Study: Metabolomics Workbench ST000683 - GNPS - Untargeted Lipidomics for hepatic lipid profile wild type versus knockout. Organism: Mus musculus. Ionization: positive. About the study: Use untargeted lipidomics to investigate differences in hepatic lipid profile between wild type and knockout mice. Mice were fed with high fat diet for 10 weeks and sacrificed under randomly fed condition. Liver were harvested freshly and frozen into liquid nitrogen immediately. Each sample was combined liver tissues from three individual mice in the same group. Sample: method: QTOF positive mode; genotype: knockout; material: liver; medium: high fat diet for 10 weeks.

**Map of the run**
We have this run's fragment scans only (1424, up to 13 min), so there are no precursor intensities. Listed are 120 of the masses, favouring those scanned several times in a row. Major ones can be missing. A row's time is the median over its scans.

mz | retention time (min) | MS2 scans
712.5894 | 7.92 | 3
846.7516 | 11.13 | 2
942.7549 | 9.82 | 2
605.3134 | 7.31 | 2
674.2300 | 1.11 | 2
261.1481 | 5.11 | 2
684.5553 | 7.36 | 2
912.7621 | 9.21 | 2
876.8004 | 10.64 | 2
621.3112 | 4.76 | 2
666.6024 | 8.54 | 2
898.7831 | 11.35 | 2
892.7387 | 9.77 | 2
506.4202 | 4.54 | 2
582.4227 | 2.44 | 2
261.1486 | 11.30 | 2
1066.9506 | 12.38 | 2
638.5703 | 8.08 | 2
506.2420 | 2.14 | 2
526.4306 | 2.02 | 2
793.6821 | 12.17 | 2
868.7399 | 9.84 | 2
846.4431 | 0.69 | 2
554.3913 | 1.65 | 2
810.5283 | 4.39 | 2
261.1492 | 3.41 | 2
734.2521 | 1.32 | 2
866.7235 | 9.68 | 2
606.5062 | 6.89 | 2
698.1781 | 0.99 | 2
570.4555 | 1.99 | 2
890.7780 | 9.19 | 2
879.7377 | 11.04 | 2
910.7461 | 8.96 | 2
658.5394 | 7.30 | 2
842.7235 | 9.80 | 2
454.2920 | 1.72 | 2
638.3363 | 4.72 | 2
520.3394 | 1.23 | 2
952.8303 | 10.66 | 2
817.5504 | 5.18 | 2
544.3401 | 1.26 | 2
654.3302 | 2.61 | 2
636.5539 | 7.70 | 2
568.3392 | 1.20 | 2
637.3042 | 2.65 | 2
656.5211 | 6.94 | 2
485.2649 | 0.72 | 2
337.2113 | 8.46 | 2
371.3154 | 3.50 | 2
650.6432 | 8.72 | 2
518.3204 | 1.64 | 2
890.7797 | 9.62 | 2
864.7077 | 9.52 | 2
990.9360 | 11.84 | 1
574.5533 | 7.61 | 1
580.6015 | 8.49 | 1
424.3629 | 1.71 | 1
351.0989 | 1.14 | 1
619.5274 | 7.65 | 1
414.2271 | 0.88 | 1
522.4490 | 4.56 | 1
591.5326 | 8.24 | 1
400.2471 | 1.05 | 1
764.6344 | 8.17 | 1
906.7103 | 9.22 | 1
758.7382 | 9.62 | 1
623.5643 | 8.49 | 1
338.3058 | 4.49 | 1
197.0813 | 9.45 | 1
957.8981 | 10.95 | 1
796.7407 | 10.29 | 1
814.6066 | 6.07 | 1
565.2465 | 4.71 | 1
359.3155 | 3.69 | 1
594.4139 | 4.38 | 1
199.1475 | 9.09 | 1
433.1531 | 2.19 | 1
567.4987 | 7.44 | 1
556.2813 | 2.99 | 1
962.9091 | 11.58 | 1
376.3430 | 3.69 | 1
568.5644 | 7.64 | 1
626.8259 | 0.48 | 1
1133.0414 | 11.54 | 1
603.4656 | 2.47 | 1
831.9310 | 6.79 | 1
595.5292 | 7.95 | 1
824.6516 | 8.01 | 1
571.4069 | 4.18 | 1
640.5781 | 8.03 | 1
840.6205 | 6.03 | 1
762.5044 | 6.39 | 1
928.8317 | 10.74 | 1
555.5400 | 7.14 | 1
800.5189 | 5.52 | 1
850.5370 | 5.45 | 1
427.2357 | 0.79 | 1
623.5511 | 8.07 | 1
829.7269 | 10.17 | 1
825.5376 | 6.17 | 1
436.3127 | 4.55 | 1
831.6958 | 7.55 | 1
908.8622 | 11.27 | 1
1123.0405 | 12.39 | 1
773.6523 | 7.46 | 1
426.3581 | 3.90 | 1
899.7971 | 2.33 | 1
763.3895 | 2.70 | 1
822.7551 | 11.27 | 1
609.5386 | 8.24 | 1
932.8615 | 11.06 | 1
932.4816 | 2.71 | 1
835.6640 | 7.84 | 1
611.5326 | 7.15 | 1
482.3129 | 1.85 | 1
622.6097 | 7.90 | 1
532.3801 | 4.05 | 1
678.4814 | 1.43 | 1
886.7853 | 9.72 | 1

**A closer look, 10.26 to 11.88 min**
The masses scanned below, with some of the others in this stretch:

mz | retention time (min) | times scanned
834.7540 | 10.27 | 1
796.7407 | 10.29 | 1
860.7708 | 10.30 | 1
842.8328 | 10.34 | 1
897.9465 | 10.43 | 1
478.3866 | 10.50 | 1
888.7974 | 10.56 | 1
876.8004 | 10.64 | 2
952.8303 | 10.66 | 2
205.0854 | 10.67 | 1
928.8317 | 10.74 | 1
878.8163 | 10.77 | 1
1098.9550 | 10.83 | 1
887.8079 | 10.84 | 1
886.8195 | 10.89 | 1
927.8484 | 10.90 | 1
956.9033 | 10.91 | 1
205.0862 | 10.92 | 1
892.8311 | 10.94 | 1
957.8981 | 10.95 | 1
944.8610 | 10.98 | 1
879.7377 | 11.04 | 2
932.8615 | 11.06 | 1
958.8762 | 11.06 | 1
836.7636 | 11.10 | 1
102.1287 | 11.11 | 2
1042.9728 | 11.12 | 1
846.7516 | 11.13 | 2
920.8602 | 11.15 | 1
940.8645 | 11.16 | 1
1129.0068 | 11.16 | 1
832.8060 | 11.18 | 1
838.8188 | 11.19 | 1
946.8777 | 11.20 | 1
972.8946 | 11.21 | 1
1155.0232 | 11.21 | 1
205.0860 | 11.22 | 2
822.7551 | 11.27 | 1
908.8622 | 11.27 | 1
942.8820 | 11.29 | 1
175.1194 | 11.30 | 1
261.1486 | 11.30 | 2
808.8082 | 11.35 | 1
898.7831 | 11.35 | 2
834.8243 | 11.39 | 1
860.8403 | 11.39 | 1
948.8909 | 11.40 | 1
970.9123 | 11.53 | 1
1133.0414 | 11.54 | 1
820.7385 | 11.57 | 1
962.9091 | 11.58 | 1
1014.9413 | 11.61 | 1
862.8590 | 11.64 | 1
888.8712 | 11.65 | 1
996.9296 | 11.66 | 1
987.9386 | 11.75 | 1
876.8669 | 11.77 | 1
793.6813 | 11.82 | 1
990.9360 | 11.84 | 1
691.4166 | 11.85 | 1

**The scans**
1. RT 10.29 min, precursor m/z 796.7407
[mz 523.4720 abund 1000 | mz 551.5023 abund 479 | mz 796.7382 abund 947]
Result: Tentative composition C49H98NO6+.
Peak assignments:
- m/z 523.4720 C33H63O4+
- m/z 551.5023 C35H67O4+
- m/z 796.7382 C49H98NO6+ (precursor)

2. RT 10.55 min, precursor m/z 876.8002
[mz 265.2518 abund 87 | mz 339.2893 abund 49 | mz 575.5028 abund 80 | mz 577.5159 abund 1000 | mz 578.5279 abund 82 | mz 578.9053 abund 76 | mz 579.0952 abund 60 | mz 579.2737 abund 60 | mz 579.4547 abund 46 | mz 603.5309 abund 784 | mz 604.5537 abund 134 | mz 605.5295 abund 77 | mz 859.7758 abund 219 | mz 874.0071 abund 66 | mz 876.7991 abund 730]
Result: triacylglycerol; TG 52:2; C55H102O6; [M+NH4]+. Only the total of carbons and double bonds is known.
Peak assignments:
- m/z 265.2518 C18H33O+
- m/z 339.2893 C21H39O3+
- m/z 575.5028 C37H67O4+
- m/z 577.5159 C37H69O4+
- m/z 603.5309 C39H71O4+
- m/z 604.5537 C35H74NO6+
- m/z 859.7758 C55H103O6+
- m/z 876.7991 C55H106NO6+ (precursor)

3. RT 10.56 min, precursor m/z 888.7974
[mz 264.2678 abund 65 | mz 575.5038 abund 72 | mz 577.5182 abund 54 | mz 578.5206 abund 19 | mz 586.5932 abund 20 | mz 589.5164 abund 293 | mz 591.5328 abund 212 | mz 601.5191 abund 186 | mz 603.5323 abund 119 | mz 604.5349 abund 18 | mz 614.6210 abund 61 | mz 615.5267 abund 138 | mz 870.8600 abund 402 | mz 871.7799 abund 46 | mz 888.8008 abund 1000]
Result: Ion formula C56H106NO6+; adduct and structure open. Confidence 1.00.
Peak assignments:
- m/z 264.2678 C18H34N+
- m/z 575.5038 C37H67O4+
- m/z 577.5182 C37H69O4+
- m/z 586.5932 C40H76NO+
- m/z 589.5164 C38H69O4+
- m/z 591.5328 C38H71O4+
- m/z 601.5191 C39H69O4+
- m/z 603.5323 C39H71O4+
- m/z 614.6210 C42H80NO+
- m/z 615.5267 C39H69NO4+•
- m/z 871.7799 C56H103O6+
- m/z 888.8008 C56H106NO6+ (precursor)

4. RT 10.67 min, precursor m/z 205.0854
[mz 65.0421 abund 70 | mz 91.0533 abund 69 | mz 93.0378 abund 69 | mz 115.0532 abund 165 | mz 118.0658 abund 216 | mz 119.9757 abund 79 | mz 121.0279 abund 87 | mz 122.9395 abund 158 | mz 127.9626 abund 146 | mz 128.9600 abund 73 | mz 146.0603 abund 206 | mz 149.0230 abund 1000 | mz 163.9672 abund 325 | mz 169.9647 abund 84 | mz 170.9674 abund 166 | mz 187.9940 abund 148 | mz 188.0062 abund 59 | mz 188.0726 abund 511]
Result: Tentatively Monobutyl phthalate, CCCCOC(=O)c1ccccc1C(=O)O or a related isomer (C12H14O4, [M+H-H2O]+). Much of the strong signal is not assigned to this ion.

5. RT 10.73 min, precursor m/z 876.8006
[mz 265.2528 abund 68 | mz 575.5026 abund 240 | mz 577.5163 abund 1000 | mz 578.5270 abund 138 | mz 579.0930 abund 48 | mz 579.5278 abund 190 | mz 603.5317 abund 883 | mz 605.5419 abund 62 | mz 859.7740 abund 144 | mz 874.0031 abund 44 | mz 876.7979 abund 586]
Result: [M+NH4]+ of TG 52:2, C55H102O6 (rule-based lipid annotation). Only the total of carbons and double bonds is known.
Peak assignments:
- m/z 265.2528 C18H33O+
- m/z 575.5026 C37H67O4+
- m/z 577.5163 C37H69O4+
- m/z 603.5317 C39H71O4+
- m/z 859.7740 C55H103O6+
- m/z 876.7979 C55H106NO6+ (precursor)

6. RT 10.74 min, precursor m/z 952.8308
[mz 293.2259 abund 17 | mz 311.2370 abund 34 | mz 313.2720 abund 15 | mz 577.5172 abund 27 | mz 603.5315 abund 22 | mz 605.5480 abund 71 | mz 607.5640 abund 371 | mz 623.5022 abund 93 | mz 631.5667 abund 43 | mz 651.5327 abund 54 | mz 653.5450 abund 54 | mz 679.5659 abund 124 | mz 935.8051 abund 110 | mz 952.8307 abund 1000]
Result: [M+NH4]+ of TG 58:6, C61H106O6 (rule-based lipid annotation). Only the total of carbons and double bonds is known.
Peak assignments:
- m/z 293.2259 C22H29+
- m/z 311.2370 C22H31O+
- m/z 313.2720 C19H37O3+
- m/z 577.5172 C37H69O4+
- m/z 603.5315 C39H71O4+
- m/z 605.5480 C39H73O4+
- m/z 607.5640 C39H75O4+
- m/z 623.5022 C41H67O4+
- m/z 631.5667 C41H75O4+
- m/z 651.5327 C43H71O4+
- m/z 679.5659 C45H75O4+
- m/z 935.8051 C61H107O6+
- m/z 952.8307 C61H110NO6+ (precursor)

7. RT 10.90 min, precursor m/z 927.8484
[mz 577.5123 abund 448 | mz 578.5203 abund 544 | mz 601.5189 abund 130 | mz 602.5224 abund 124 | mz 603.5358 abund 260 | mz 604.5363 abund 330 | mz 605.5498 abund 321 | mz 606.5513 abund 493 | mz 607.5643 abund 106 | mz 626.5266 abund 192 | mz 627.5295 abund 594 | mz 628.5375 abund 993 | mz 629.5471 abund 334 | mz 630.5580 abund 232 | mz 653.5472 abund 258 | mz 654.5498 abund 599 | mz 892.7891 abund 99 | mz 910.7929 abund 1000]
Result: Ion formula C59H111N2O5+; adduct and structure open. Another ion of the same compound would help confirm this.

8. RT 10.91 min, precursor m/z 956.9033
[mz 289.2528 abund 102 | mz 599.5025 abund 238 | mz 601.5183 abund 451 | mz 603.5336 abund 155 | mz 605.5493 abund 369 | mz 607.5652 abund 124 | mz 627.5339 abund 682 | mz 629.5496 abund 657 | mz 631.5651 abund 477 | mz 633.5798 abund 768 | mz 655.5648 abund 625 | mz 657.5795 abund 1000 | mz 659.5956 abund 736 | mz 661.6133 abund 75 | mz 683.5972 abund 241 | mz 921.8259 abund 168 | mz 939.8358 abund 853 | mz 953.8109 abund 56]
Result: Tentative composition C62H118NO5+.
Peak assignments:
- m/z 289.2528 C20H33O+
- m/z 601.5183 C39H69O4+
- m/z 603.5336 C39H71O4+
- m/z 605.5493 C39H73O4+
- m/z 607.5652 C39H75O4+
- m/z 629.5496 C41H73O4+
- m/z 631.5651 C41H75O4+
- m/z 633.5798 C41H77O4+
- m/z 657.5795 C43H77O4+
- m/z 659.5956 C43H79O4+
- m/z 661.6133 C43H81O4+

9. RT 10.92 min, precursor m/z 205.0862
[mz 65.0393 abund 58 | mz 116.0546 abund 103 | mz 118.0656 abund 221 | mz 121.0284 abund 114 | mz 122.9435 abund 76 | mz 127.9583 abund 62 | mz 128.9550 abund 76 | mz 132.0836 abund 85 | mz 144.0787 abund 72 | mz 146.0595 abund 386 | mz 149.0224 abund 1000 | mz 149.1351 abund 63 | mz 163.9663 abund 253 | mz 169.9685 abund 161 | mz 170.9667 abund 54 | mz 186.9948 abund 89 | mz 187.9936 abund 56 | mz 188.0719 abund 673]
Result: Tentatively Monobutyl phthalate, CCCCOC(=O)c1ccccc1C(=O)O or a related isomer (C12H14O4, [M+H-H2O]+). Much of the strong signal is not assigned to this ion.

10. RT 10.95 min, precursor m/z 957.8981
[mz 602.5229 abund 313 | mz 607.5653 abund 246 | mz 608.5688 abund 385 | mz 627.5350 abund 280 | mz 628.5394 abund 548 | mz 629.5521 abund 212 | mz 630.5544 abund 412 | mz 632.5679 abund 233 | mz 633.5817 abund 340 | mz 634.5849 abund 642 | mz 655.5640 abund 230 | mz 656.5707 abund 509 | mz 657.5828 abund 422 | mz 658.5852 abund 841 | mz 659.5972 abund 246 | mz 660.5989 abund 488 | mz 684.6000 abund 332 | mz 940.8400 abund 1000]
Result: Tentative composition C62H118NO5+. The selected precursor is its M+1 isotope peak. Confidence 0.76.

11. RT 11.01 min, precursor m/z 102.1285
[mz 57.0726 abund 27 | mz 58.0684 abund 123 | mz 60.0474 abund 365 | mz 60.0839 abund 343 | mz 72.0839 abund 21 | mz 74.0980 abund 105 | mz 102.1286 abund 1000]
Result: Tentative composition C6H16N+.

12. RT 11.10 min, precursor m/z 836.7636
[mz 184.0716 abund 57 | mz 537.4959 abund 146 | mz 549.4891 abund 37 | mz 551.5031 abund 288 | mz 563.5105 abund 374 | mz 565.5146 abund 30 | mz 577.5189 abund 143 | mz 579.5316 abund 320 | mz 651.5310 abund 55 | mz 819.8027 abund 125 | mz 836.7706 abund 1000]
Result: Not annotated.

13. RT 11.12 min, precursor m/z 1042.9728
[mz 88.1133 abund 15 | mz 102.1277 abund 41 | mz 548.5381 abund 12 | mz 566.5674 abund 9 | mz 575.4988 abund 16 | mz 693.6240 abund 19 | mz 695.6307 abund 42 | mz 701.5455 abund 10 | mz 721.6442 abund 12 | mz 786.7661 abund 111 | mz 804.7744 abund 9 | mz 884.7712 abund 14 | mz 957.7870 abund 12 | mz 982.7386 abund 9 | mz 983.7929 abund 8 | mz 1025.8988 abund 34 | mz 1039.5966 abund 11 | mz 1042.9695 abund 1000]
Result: Tentative composition C67H128NO6+. Confidence 0.76. Class: Glycerolipids.
Peak assignments:
- m/z 786.7661 C52H100NO3+
- m/z 804.7744 C52H102NO4+
- m/z 1042.9695 C67H128NO6+ (precursor)

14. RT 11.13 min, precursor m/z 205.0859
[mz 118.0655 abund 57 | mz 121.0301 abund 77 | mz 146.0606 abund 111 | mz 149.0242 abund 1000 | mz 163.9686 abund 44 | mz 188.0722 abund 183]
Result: Tentatively Monobutyl phthalate, CCCCOC(=O)c1ccccc1C(=O)O or a related isomer (C12H14O4, [M+H-H2O]+). Confidence 0.63.
Peak assignments:
- m/z 149.0242 C8H5O3+
Possible structures for C12H14O4 [M+H-H2O]+ (probability):
- Monobutyl phthalate, CCCCOC(=O)c1ccccc1C(=O)O: 0.40
- something else: 0.60

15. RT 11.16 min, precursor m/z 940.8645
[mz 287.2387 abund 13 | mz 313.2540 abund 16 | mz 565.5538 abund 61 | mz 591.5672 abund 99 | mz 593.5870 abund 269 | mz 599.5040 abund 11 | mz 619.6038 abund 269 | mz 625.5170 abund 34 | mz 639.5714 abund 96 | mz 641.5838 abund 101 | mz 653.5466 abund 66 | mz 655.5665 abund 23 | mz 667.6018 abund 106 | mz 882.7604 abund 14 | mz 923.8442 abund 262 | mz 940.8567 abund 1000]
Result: Precursor loses NH3 to 923.8442. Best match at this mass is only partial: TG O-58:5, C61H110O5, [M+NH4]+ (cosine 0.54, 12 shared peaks).

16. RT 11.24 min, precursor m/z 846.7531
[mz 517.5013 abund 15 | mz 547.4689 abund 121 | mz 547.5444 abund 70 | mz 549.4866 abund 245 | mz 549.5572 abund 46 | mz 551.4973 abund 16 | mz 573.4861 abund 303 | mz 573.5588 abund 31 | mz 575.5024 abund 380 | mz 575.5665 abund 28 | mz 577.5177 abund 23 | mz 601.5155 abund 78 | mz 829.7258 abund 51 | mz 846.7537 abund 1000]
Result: triacylglycerol; TG 50:3; C53H96O6; [M+NH4]+. Sum composition; the individual chains are not resolved.
Peak assignments:
- m/z 517.5013 C35H65O2+
- m/z 547.4689 C35H63O4+
- m/z 547.5444 C37H71O2+
- m/z 549.4866 C35H65O4+
- m/z 549.5572 C37H73O2+
- m/z 573.4861 C37H65O4+
- m/z 573.5588 C39H73O2+
- m/z 575.5024 C37H67O4+
- m/z 577.5177 C37H69O4+
- m/z 601.5155 C39H69O4+
- m/z 829.7258 C53H97O6+
- m/z 846.7537 C53H100NO6+ (precursor)

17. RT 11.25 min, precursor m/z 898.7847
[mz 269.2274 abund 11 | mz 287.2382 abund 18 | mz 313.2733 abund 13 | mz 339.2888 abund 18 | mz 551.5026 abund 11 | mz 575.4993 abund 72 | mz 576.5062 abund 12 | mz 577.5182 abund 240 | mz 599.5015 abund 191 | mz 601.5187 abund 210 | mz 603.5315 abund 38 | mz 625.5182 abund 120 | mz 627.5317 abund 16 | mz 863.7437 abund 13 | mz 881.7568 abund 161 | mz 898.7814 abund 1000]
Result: Level 3: TG 54:5 | C57H100O6 | [M+NH4]+.
Peak assignments:
- m/z 269.2274 C20H29+
- m/z 287.2382 C20H31O+
- m/z 313.2733 C19H37O3+
- m/z 339.2888 C21H39O3+
- m/z 551.5026 C35H67O4+
- m/z 575.4993 C37H67O4+
- m/z 577.5182 C37H69O4+
- m/z 599.5015 C39H67O4+
- m/z 601.5187 C39H69O4+
- m/z 603.5315 C39H71O4+
- m/z 625.5182 C41H69O4+
- m/z 627.5317 C41H71O4+
- m/z 863.7437 C57H99O5+
- m/z 881.7568 C57H101O6+
- m/z 898.7814 C57H104NO6+ (precursor)

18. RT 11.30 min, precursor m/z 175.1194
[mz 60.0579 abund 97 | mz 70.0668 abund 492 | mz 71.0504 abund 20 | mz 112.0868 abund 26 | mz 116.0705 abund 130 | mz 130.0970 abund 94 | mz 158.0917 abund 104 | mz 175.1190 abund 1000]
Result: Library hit: Arginine; C6H14N4O2; [M+H]+; N=C(N)NCCCC(N)C(=O)O. Regioisomers cannot be ruled out by MS2.
Peak assignments:
- m/z 71.0504 C4H7O+
- m/z 112.0868 C5H10N3+
- m/z 116.0705 C5H10NO2+ from *CCCC(N)C(=O)O
- m/z 130.0970 C5H12N3O+
- m/z 158.0917 C6H12N3O2+
- m/z 175.1190 C6H15N4O2+ (precursor)

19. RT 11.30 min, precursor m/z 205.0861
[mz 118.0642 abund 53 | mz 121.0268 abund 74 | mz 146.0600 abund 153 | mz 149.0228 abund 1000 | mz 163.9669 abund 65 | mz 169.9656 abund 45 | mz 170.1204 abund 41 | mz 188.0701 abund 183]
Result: Tentatively Monobutyl phthalate, CCCCOC(=O)c1ccccc1C(=O)O or a related isomer (C12H14O4, [M+H-H2O]+). Confidence 0.63.
Peak assignments:
- m/z 149.0228 C8H5O3+
Possible structures for C12H14O4 [M+H-H2O]+ (probability):
- Monobutyl phthalate, CCCCOC(=O)c1ccccc1C(=O)O: 0.39
- something else: 0.61

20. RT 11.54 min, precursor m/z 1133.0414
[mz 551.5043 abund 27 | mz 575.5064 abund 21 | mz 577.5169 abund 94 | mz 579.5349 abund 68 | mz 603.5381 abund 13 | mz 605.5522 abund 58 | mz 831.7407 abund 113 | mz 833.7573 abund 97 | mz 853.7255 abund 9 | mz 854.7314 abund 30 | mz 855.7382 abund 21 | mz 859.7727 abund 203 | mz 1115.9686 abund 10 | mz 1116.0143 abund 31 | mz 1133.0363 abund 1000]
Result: Tentatively CCCCCCCCC=CCCCCCCCC(=O)OCC(COC(=O)CCCCCCCCCCCCCCC)OC(=O)CCCCCCCCCCC(CCCCCC)OC(=O)CCCCCCCCCCCCCCC or a related isomer (C71H134O8, [M+NH4]+). Confidence 0.52. Class: Glycerolipids.
Peak assignments:
- m/z 831.7407 C53H99O6+
- m/z 833.7573 C53H101O6+
- m/z 859.7727 C55H103O6+
- m/z 1116.0143 C71H135O8+
- m/z 1133.0363 C71H138NO8+ (precursor)
Possible structures for C71H134O8 [M+NH4]+ (probability):
- CCCCCCCCC=CCCCCCCCC(=O)OCC(COC(=O)CCCCCCCCCCCCCCC)OC(=O)CCCCCCCCCCC(CCCCCC)OC(=O)CCCCCCCCCCCCCCC: 0.36
- CCCCCCCCC=CCCCCCCCC(=O)OCC(COC(=O)CCCCCCCCCCCCCCCCC)OC(=O)CCCCCCCCC(CCCCCC)OC(=O)CCCCCCCCCCCCCCC: 0.17
- CCCCCCCCC=CCCCCCCCC(=O)OC(COC(=O)CCCCCCCCCCCCCCC)COC(=O)CCCCCCCC(CCCCCCCCC)OC(=O)CCCCCCCCCCCCCCC (in silico): 0.03
- something else: 0.44

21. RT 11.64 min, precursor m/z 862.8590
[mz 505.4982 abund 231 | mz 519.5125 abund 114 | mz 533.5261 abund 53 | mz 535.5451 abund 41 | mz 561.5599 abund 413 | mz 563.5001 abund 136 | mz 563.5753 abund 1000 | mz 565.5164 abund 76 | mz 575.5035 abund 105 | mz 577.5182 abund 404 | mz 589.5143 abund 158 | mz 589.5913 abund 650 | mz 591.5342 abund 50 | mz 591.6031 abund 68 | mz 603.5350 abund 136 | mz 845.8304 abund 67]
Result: Formula only (level 4): C56H108O4, [M+NH4]+.
Peak assignments:
- m/z 505.4982 C34H65O2+
- m/z 519.5125 C35H67O2+
- m/z 533.5261 C36H69O2+
- m/z 535.5451 C36H71O2+
- m/z 561.5599 C38H73O2+
- m/z 563.5753 C38H75O2+
- m/z 565.5164 C36H69O4+
- m/z 589.5913 C40H77O2+
- m/z 591.6031 C40H79O2+
- m/z 845.8304 C56H109O4+

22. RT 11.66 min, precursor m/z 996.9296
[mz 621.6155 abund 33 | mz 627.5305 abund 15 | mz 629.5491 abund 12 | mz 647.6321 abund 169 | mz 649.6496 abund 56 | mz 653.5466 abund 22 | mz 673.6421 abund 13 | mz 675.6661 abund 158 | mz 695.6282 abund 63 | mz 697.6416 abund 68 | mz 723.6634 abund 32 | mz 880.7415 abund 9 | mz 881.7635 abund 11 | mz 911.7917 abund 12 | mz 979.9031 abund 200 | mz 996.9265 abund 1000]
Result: Tentative composition C65H122NO5+. Confidence 0.56.
Peak assignments:
- m/z 621.6155 C41H81O3+
- m/z 627.5305 C41H71O4+
- m/z 629.5491 C41H73O4+
- m/z 647.6321 C43H83O3+
- m/z 649.6496 C43H85O3+
- m/z 675.6661 C45H87O3+
- m/z 697.6416 C46H83NO3+•
- m/z 723.6634 C49H87O3+
- m/z 979.9031 C65H119O5+
- m/z 996.9265 C65H122NO5+ (precursor)

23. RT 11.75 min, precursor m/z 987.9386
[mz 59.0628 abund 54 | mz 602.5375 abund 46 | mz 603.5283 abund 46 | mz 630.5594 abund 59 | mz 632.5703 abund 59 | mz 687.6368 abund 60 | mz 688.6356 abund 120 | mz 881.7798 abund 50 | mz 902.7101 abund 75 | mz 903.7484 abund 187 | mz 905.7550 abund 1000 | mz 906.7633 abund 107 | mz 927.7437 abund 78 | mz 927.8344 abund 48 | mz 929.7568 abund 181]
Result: Ion formula C63H123N2O5+; adduct and structure open. Another ion of the same compound would help confirm this.

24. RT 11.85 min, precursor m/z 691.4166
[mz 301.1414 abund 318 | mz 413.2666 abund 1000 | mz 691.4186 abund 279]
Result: Tentative composition C40H60NaO8+. A better scan would help confirm this. Confidence 0.88.

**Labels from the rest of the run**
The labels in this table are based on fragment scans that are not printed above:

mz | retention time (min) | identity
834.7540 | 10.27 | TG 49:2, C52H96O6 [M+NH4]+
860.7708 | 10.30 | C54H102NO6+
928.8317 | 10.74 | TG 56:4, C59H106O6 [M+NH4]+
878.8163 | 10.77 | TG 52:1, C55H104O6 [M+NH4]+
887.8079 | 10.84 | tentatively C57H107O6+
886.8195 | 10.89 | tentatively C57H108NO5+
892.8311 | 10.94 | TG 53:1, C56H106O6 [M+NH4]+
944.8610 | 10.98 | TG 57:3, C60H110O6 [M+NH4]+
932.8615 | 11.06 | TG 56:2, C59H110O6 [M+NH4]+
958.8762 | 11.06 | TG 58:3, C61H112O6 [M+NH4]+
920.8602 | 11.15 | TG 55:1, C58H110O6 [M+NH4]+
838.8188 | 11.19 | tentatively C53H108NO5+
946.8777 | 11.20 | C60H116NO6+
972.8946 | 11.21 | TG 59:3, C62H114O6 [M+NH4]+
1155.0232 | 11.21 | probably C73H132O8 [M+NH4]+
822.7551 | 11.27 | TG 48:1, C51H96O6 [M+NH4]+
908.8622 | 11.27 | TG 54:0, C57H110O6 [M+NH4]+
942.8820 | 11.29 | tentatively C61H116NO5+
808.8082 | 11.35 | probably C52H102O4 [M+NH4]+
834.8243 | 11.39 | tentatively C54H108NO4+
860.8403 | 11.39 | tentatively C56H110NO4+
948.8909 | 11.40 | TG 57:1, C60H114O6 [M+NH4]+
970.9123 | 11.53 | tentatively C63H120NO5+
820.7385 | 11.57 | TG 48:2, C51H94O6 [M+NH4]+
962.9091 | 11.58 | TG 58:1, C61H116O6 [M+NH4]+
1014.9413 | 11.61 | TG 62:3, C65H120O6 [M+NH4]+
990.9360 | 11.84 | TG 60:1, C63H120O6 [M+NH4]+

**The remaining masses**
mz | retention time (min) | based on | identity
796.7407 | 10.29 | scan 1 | tentatively C49H98NO6+
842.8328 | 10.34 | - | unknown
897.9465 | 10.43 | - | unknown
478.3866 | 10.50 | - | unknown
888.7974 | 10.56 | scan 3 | C56H106NO6+
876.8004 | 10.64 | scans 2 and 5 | TG 52:2, C55H102O6 [M+NH4]+
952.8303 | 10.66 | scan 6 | TG 58:6, C61H106O6 [M+NH4]+
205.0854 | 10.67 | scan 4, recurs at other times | tentatively Monobutyl phthalate or an isomer, C12H14O4 [M+H-H2O]+ (the spectrum may be mixed), usually a lab contaminant (perhaps background, or a peak's tail)
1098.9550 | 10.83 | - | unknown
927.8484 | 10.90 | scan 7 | probably C59H111N2O5+
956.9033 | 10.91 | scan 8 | tentatively C62H118NO5+
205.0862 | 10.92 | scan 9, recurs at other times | tentatively Monobutyl phthalate or an isomer, C12H14O4 [M+H-H2O]+ (the spectrum may be mixed), usually a lab contaminant (perhaps background, or a peak's tail)
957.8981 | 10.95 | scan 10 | perhaps an isotope peak of C62H118NO5+
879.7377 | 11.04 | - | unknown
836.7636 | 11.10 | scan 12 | unknown
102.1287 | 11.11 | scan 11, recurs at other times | tentatively C6H16N+ (perhaps background, or a peak's tail)
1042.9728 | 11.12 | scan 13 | tentatively C67H128NO6+
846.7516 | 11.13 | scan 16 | TG 50:3, C53H96O6 [M+NH4]+
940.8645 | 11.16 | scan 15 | unknown
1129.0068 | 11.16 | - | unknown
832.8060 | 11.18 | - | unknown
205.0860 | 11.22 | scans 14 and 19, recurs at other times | tentatively Monobutyl phthalate or an isomer, C12H14O4 [M+H-H2O]+, usually a lab contaminant (perhaps background, or a peak's tail)
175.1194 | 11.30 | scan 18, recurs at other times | putatively Arginine, C6H14N4O2 [M+H]+ (perhaps background, or a peak's tail)
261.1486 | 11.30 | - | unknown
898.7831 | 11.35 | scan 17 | TG 54:5, C57H100O6 [M+NH4]+
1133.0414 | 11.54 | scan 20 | tentatively CCCCCCCCC=CCCCCCCCC(=O)OCC(COC(=O)CCCCCCCCCCCCCCC)OC(=O)CCCCCCCCCCC(CCCCCC)OC(=O)CCCCCCCCCCCCCCC or an isomer, C71H134O8 [M+NH4]+
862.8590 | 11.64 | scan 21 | probably C56H108O4 [M+NH4]+
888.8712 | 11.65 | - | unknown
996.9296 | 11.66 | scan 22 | tentatively C65H122NO5+
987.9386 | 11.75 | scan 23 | probably C63H123N2O5+
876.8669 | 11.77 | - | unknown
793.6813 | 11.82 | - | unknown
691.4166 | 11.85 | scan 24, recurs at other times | tentatively C40H60NaO8+ (perhaps background, or a peak's tail)